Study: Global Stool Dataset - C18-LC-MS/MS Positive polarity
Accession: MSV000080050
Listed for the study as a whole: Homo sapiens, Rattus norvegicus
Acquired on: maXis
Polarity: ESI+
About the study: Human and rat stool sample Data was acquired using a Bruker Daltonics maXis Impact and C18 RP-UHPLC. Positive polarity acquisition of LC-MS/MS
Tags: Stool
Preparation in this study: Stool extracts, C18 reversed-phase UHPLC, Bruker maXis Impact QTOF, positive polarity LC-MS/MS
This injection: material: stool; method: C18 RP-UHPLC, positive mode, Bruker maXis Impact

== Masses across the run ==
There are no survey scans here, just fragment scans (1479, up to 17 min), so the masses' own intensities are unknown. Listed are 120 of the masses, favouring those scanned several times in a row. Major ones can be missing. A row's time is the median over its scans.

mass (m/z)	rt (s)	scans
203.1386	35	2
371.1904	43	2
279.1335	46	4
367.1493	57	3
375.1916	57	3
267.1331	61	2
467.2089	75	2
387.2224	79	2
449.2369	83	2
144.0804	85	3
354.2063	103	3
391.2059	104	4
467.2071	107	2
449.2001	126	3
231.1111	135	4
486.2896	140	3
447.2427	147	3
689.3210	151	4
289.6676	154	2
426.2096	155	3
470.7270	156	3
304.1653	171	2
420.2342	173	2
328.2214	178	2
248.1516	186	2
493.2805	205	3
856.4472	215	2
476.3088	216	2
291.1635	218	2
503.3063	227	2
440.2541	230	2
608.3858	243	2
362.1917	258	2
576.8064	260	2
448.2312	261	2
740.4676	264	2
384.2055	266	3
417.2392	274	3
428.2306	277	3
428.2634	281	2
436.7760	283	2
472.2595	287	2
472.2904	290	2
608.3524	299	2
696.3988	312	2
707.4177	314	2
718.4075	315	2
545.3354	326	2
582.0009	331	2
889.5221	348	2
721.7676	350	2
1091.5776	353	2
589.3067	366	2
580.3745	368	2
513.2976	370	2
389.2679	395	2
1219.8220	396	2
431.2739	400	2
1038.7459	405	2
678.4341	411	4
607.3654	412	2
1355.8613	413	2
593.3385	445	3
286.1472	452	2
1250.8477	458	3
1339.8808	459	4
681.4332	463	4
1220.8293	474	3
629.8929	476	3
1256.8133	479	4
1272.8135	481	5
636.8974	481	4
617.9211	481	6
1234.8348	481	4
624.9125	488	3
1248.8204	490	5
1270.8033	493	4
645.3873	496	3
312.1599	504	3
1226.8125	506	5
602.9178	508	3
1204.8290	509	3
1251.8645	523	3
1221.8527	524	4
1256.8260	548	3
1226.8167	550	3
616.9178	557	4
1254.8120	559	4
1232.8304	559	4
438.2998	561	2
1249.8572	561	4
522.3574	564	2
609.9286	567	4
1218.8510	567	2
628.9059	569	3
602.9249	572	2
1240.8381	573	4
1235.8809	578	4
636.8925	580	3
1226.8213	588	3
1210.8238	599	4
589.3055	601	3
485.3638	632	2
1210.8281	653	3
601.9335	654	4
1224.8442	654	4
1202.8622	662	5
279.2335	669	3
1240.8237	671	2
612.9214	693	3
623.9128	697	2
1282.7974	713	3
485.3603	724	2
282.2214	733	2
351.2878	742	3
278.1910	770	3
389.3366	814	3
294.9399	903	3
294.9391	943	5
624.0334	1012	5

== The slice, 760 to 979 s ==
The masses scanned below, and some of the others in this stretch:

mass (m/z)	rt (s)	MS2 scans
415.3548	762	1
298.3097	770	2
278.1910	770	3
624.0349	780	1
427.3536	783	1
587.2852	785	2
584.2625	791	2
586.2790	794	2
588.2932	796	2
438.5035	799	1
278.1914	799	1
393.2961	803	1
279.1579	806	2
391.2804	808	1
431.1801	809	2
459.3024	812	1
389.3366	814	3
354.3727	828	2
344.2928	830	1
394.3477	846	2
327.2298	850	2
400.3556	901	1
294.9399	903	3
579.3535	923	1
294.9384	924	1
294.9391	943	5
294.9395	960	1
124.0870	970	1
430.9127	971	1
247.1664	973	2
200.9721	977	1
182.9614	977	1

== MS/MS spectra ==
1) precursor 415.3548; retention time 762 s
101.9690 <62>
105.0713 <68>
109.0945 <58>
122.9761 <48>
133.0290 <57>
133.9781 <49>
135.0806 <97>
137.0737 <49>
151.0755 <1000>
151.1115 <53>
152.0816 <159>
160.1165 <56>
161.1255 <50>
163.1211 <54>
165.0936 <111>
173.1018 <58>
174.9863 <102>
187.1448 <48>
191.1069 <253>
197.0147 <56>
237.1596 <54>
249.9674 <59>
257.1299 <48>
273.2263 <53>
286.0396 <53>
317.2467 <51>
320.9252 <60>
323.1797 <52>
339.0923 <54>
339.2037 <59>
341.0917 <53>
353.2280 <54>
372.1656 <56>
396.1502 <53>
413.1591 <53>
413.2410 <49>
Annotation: Tentative composition C28H47O2+. This scan alone may not settle the call.
Peak assignments: 105.0713: C8H9+; 133.0290: C8H5O2+; 135.0806: C9H11O+; 151.0755: C9H11O2+; 151.1115: C10H15O+; 191.1069: C12H15O2+; 317.2467: C21H33O2+ (C7H14 lost)
Chance of each structure for C28H46O2 [M+H]+: CC(C)=CCCC(C)CCCC(C)CCCC1(C)CCc2cc(O)c(C)c(C)c2O1 0.12; CC(C)=CCCC(C)CCCC(C)CCCC1(C)CCc2c(C)c(O)cc(C)c2O1 0.07; CC(=CCCC(C)CCCC1(C)CCc2c(C)c(O)cc(C)c2O1)CCCC(C)C 0.06; CC(=CCCC(C)CCCC1(C)CCc2cc(O)c(C)c(C)c2O1)CCCC(C)C 0.06; CC(=CCCC1(C)CCc2cc(O)c(C)c(C)c2O1)CCCC(C)CCCC(C)C 0.04; something else 0.65

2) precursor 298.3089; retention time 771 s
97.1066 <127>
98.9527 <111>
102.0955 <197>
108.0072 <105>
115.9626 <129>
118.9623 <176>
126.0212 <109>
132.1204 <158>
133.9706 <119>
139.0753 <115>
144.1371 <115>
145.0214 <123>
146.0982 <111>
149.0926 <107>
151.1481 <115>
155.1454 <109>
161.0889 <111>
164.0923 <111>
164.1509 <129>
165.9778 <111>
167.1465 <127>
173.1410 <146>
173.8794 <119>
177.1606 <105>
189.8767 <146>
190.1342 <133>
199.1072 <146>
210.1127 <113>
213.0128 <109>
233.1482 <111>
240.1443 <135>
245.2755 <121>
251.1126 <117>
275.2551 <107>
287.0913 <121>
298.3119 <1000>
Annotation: Tentative composition C19H40NO+. This scan alone may not settle the call. Some main peaks are unassigned, so the spectrum may be mixed.

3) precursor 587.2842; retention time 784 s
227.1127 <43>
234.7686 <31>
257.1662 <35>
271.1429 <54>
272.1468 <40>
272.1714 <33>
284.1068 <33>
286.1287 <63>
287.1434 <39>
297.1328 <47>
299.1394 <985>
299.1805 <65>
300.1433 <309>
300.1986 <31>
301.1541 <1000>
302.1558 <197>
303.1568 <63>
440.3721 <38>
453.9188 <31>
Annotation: Tentative composition C33H39N4O6+. This scan alone may not settle the call.
Peak assignments: 227.1127: C9H15N4O3+; 286.1287: C13H20NO6+; 299.1805: C23H23+
Chance of each structure for C33H38N4O6 [M+H]+: CC=C1C(=Cc2[nH]c(C=c3[nH]c(=CC4=NC(=O)C(CC)=C4C)c(C)c3CCC(=O)O)c(CCC(=O)O)c2C)N=C(O)C1C 0.07; C=Cc1c(CC2=NC(=O)C(CCC(=O)O)=C2C)[nH]c(Cc2[nH]c(CC3=NC(=O)C(CCC(=O)O)=C3C)c(C)c2CC)c1C 0.03; something else 0.90

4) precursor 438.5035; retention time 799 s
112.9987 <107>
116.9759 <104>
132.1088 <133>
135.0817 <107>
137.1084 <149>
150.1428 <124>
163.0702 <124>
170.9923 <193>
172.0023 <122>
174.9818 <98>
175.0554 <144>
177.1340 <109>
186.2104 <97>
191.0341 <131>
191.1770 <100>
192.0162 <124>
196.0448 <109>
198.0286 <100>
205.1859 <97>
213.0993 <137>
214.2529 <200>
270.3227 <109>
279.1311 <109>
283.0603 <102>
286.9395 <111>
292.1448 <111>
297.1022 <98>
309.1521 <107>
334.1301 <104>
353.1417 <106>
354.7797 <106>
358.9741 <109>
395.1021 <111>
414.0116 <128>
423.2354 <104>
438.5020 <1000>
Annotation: Tentative composition C30H64N+. This scan alone may not settle the call. Some main peaks are unassigned, so the spectrum may be mixed.

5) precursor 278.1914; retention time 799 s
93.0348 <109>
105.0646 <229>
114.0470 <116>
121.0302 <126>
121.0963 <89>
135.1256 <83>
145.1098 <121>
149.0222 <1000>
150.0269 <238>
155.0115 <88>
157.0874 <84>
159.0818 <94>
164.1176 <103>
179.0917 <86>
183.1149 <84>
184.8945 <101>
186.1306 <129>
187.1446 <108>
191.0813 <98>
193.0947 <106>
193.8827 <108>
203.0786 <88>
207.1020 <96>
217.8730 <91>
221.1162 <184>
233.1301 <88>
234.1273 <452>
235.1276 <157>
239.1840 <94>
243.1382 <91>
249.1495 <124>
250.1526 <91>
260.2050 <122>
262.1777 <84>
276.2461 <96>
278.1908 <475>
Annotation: Composition C20H24N+; not identified further. This scan alone may not settle the call. Some main peaks are unassigned, so the spectrum may be mixed.

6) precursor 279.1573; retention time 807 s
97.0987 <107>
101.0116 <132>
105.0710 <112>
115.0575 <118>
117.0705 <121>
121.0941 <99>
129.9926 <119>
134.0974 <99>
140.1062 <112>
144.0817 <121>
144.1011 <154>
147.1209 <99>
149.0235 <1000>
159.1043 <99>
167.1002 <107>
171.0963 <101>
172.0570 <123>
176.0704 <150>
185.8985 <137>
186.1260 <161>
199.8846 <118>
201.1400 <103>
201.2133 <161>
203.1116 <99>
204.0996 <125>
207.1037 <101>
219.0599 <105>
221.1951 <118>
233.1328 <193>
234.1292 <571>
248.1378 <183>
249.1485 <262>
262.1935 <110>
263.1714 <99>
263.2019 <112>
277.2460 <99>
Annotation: Composition C16H23O4+; not identified further. This scan alone may not settle the call. Some main peaks are unassigned, so the spectrum may be mixed.

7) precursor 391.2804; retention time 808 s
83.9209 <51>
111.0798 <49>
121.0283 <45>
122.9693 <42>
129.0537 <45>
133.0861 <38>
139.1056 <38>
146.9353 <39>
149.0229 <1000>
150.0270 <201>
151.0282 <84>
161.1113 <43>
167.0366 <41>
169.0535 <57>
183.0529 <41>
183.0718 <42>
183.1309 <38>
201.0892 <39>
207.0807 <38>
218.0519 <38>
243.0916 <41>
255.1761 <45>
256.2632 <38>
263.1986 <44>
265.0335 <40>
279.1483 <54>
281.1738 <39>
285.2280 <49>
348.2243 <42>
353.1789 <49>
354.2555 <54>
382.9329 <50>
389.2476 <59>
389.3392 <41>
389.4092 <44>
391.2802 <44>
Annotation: Tentative composition C22H40NaO4+. This scan alone may not settle the call.

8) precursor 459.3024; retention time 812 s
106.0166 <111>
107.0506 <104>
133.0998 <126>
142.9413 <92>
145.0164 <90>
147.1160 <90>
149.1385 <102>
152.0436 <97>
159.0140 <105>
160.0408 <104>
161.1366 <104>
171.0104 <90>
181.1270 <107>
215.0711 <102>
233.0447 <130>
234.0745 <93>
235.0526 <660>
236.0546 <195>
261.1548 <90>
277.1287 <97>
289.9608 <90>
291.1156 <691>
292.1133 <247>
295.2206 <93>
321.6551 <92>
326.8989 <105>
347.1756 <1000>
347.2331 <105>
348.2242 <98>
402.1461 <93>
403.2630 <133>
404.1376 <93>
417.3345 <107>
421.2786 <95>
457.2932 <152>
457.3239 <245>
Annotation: [M+Na]+ of C28H40N2O2; best candidate, uncertain: Bialamicol, C=CCc1cc(-c2cc(CC=C)c(O)c(CN(CC)CC)c2)cc(CN(CC)CC)c1O. This scan alone may not settle the call.
Peak assignments: 107.0506: C7H7O+; 160.0408: C9H6NO2+; 261.1548: C13H22N2NaO2+; 277.1287: C16H18N2NaO+; 347.1756: C20H24N2NaO2+; 421.2786: C25H38N2NaO2+ (C3H2 lost)
Chance of each structure for C28H40N2O2 [M+Na]+: Bialamicol, C=CCc1cc(-c2cc(CC=C)c(O)c(CN(CC)CC)c2)cc(CN(CC)CC)c1O 0.50; something else 0.50

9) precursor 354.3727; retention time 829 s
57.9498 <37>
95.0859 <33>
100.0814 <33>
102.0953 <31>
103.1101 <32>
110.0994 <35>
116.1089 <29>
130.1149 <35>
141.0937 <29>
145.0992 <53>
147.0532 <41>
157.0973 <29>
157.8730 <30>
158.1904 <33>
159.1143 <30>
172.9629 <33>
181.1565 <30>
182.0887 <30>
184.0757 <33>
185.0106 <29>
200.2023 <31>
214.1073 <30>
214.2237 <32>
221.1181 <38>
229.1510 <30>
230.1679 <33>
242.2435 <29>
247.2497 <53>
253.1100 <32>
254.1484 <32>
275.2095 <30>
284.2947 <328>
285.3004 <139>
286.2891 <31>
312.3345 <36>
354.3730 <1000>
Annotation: Ion C23H48NO+, likely [M+H]+ of C23H47NO; structure open.
Peak assignments: 95.0859: C7H11+; 103.1101: C6H15O+; 158.1904: C10H24N+; 181.1565: C12H21O+; 200.2023: C12H26NO+; 284.2947: C18H38NO+ (C5H10 lost); 354.3730: C23H48NO+ precursor
Chance of each structure for C23H47NO [M+H]+: amylamine-C18:0, CCCCCCCCCCCCCCCCCC(=O)NCCCCC 0.08; N-(3-methylbutyl)octadecanamide, CCCCCCCCCCCCCCCCCC(=O)NCCC(C)C 0.06; N-undecyldodecanamide, CCCCCCCCCCCNC(=O)CCCCCCCCCCC 0.04; something else 0.82

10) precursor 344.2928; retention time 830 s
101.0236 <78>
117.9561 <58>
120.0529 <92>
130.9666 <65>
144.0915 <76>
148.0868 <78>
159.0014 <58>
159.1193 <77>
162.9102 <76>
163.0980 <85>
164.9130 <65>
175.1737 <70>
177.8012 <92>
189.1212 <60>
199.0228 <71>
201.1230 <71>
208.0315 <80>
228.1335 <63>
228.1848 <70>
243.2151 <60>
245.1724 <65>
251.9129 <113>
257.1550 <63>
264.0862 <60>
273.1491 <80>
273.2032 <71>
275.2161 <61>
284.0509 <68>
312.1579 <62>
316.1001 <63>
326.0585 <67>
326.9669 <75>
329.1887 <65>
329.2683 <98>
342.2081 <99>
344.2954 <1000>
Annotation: Tentative composition C23H38NO+. This scan alone may not settle the call.

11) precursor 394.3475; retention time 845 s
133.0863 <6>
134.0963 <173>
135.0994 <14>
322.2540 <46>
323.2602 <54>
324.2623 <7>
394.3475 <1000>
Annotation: Likely DODPA, CC(C)(C)CC(C)(C)c1ccc(Nc2ccc(C(C)(C)CC(C)(C)C)cc2)cc1 (C28H43N, [M+H]+). Class: Benzene and substituted derivatives.
Peak assignments: 134.0963: C9H12N+; 322.2540: C23H32N+ (*C(C)(C)c1ccc(Nc2ccc(C(C)(C)CC(C)(C)C)cc2)cc1); 394.3475: C28H44N+ precursor
Chance of each structure for C28H43N [M+H]+: DODPA, CC(C)(C)CC(C)(C)c1ccc(Nc2ccc(C(C)(C)CC(C)(C)C)cc2)cc1 0.71; CCCCCC(C)(C)c1ccc(Nc2ccc(C(C)(C)CCCCC)cc2)cc1 0.12; CCC(C)(C)C(C)(C)c1ccc(Nc2ccc(C(C)(C)C(C)(C)CC)cc2)cc1 0.04; something else 0.13

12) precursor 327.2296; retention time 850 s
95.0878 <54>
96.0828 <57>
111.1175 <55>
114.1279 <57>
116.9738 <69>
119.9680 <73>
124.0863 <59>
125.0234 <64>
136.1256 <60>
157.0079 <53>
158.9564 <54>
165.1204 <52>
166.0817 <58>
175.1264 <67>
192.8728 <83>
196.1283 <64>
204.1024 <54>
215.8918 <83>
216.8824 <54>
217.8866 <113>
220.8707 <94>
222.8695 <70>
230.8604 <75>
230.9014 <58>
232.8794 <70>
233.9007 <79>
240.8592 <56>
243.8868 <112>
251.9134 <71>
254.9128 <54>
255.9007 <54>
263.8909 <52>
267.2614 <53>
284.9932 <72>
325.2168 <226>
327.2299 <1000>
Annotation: Tentative composition C22H31O2+. This scan alone may not settle the call.

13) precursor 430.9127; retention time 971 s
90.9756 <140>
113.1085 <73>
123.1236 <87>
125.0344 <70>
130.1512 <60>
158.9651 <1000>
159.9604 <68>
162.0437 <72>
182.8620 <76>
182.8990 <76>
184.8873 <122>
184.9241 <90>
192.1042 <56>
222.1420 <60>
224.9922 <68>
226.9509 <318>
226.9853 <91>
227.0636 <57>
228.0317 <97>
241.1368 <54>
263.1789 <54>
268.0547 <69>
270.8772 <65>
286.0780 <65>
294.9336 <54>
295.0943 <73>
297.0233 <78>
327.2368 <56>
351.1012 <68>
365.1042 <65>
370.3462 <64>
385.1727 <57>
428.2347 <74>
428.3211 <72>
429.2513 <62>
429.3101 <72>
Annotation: Likely salt cluster ion. This scan alone may not settle the call.

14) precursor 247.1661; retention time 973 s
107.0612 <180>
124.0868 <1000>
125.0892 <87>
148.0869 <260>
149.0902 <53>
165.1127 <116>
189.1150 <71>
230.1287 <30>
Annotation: Tentative composition C12H19N6+.
Peak assignments: 107.0612: C6H7N2+; 124.0868: C6H10N3+; 148.0869: C8H10N3+ (C4H9N3 lost); 165.1127: C8H13N4+ (C4H6N2 lost); 189.1150: C10H13N4+ (C2H6N2 lost)

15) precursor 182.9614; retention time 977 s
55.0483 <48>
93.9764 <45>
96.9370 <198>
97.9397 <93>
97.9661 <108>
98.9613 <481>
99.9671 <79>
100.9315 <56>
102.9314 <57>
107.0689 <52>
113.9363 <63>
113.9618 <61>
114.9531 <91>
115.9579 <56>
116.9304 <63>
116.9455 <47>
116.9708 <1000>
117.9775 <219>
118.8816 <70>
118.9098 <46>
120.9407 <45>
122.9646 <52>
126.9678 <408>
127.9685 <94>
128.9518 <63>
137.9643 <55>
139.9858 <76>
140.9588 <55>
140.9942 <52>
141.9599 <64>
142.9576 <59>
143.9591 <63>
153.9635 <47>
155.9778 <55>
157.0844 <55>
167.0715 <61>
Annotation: Likely inorganic or metal-containing ion.

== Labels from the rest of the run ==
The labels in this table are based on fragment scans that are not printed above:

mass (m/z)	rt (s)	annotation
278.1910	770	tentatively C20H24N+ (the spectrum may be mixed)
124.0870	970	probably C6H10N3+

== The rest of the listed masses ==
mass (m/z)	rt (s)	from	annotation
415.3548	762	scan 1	tentatively C28H47O2+
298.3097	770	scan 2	tentatively C19H40NO+ (the spectrum may be mixed)
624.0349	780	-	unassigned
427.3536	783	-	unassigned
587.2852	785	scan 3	tentatively C33H39N4O6+
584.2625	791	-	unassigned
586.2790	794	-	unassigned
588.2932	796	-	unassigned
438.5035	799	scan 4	tentatively C30H64N+ (the spectrum may be mixed)
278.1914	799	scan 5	probably C20H24N+ (the spectrum may be mixed)
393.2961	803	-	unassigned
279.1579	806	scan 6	probably C16H23O4+ (the spectrum may be mixed)
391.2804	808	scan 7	tentatively C22H40NaO4+
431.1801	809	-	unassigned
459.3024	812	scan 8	tentatively Bialamicol, C28H40N2O2 [M+Na]+
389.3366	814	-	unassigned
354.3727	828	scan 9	probably C23H47NO [M+H]+
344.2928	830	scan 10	tentatively C23H38NO+
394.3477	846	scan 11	likely DODPA, C28H43N [M+H]+, usually a lab contaminant
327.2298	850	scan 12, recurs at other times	tentatively C22H31O2+ (perhaps background, or a peak's tail)
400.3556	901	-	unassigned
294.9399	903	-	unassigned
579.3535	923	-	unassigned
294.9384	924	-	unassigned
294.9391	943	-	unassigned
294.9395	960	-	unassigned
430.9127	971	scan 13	probably a salt cluster ion
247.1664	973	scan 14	tentatively C12H19N6+
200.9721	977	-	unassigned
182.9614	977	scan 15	probably an inorganic or metal-containing ion